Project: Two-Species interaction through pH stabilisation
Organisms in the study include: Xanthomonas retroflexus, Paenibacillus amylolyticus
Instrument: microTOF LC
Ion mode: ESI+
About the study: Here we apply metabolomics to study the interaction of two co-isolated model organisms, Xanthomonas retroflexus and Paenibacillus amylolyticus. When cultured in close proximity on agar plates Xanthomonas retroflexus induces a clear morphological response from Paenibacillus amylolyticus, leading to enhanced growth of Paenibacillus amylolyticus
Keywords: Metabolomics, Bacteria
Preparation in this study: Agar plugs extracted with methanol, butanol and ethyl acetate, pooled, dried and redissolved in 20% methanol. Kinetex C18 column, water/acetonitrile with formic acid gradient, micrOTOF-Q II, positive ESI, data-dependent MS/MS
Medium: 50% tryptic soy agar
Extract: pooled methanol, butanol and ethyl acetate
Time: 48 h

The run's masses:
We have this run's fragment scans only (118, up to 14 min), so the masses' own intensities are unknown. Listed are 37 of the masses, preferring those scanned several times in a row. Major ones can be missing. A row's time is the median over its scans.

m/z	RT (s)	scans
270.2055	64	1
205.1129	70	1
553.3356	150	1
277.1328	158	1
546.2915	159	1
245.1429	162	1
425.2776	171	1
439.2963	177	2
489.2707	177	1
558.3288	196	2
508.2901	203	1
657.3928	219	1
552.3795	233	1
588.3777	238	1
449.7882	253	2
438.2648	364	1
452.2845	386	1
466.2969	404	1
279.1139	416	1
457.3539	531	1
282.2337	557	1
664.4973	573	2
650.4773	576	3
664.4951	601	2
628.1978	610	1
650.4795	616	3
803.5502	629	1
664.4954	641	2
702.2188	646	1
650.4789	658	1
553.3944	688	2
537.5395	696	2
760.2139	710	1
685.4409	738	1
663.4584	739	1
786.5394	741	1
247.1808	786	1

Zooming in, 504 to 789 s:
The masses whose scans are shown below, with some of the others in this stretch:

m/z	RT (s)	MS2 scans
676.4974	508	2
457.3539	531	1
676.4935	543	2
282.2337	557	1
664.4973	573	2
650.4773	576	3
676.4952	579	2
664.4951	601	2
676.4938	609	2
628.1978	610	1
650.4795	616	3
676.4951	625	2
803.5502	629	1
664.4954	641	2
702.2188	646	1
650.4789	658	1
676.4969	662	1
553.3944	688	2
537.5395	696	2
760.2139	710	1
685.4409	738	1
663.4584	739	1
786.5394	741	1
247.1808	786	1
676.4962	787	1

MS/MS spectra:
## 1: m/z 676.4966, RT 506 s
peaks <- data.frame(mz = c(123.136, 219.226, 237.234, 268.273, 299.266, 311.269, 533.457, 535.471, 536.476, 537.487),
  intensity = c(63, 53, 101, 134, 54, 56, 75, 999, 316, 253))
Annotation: Ion formula C36H71NO8P+; adduct and structure open. Class: Glycerophospholipids.
Annotated peaks: 535.471 C34H63O4+

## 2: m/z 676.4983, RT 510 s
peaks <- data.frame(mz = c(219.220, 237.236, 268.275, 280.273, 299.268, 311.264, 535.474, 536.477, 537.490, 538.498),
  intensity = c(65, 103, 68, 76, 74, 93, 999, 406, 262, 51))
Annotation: Ion formula C36H71NO8P+; adduct and structure open. Class: Glycerophospholipids.
Annotated peaks: 537.490 C34H65O4+; 535.474 C34H63O4+

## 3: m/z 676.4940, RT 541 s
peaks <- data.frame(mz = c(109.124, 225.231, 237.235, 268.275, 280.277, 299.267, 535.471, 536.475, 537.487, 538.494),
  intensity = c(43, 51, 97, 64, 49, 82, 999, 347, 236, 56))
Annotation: Ion formula C36H71NO8P+; adduct and structure open. Class: Glycerophospholipids.
Annotated peaks: 535.471 C34H63O4+

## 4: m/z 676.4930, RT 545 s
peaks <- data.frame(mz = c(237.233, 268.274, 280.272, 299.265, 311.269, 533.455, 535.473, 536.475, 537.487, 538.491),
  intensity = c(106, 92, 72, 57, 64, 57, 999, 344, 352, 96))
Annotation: Ion formula C36H71NO8P+; adduct and structure open. Class: Glycerophospholipids.
Annotated peaks: 535.473 C34H63O4+

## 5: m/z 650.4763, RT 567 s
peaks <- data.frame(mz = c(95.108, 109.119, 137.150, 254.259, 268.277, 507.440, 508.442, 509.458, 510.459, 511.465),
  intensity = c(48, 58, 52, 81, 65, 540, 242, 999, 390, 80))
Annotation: C34H69NO8P+; most likely C34H68NO8P as [M+H]+. No structure assigned. Class: Glycerophospholipids.
Annotated peaks: 509.458 C32H61O4+

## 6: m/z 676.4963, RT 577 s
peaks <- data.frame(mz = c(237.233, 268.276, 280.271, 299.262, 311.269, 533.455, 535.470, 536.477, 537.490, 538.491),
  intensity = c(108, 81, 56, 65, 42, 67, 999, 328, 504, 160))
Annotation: Ion formula C36H71NO8P+; adduct and structure open. Class: Glycerophospholipids.
Annotated peaks: 537.490 C34H65O4+; 299.262 C18H35O3+

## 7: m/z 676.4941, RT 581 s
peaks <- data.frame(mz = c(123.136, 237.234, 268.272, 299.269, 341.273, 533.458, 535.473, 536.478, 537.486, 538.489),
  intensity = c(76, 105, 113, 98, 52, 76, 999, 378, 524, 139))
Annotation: C36H71NO8P+; most likely C36H70NO8P as [M+H]+. No structure assigned. Class: Glycerophospholipids.
Annotated peaks: 535.473 C34H63O4+; 533.458 C34H61O4+

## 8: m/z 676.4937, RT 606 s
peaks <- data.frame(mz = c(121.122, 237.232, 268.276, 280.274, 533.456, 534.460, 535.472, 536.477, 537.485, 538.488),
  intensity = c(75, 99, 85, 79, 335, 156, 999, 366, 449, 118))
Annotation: Ion formula C36H71NO8P+; adduct and structure open. Class: Glycerophospholipids.
Annotated peaks: 535.472 C34H63O4+

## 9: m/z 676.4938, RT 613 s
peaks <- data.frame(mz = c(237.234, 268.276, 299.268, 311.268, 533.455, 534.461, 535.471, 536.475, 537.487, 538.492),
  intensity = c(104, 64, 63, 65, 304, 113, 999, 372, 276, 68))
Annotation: Ion formula C36H71NO8P+; adduct and structure open. Class: Glycerophospholipids.
Annotated peaks: 535.471 C34H63O4+

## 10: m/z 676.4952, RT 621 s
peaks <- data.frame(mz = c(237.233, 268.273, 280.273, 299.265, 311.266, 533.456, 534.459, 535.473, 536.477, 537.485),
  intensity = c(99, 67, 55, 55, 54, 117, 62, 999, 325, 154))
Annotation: Ion formula C36H71NO8P+; adduct and structure open. Class: Glycerophospholipids.
Annotated peaks: 535.473 C34H63O4+

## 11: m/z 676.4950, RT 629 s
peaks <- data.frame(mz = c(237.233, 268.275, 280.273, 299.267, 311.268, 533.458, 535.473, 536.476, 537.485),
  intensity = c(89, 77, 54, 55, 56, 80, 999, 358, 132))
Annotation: Ion formula C36H71NO8P+; adduct and structure open. Class: Glycerophospholipids.
Annotated peaks: 535.473 C34H63O4+; 533.458 C34H61O4+

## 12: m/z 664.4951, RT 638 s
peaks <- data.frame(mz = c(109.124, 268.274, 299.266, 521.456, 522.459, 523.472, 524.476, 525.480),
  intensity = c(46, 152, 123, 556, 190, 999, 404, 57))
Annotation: C35H71NO8P+; most likely C35H70NO8P as [M+H]+. No structure assigned. Class: Glycerophospholipids.
Annotated peaks: 523.472 C33H63O4+

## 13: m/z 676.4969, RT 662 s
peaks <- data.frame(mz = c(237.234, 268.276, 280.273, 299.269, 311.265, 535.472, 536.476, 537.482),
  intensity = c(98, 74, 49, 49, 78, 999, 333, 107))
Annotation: Ion formula C36H71NO8P+; adduct and structure open. Class: Glycerophospholipids.
Annotated peaks: 535.472 C34H63O4+

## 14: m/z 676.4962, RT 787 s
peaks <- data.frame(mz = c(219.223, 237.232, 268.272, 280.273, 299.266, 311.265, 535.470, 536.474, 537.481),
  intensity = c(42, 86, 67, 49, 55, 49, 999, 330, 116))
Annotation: Ion formula C36H71NO8P+; adduct and structure open. Class: Glycerophospholipids.

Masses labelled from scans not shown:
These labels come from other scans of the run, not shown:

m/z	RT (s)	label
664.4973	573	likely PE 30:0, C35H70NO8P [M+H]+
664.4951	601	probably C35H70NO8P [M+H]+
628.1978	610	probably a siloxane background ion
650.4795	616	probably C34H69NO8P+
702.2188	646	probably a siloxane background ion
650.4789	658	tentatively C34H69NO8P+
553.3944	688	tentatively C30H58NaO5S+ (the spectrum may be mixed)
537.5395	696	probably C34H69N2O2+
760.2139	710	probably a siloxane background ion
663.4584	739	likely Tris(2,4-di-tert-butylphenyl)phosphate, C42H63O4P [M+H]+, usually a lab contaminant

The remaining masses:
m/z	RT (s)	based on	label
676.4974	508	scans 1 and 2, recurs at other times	C36H71NO8P+ (perhaps background, or a peak's tail)
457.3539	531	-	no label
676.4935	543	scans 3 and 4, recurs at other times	C36H71NO8P+ (perhaps background, or a peak's tail)
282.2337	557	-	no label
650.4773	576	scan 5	probably C34H68NO8P [M+H]+
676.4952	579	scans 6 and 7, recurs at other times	probably C36H70NO8P [M+H]+ (perhaps background, or a peak's tail)
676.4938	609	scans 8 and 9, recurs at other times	C36H71NO8P+ (perhaps background, or a peak's tail)
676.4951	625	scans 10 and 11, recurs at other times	C36H71NO8P+ (perhaps background, or a peak's tail)
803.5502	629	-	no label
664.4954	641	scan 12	probably C35H70NO8P [M+H]+
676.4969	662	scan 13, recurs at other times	C36H71NO8P+ (perhaps background, or a peak's tail)
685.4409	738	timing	probably [M+Na]+ of the molecule that gives 663.4584 (likely Tris(2,4-di-tert-butylphenyl)phosphate), usually a lab contaminant
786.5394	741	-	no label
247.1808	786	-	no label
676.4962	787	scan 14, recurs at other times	C36H71NO8P+ (perhaps background, or a peak's tail)

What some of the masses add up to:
- At 739 s, 2 masses probably come from one molecule, likely Tris(2,4-di-tert-butylphenyl)phosphate (C42H63O4P), usually a lab contaminant: 663.4584 [M+H]+ and 685.4409 [M+Na]+.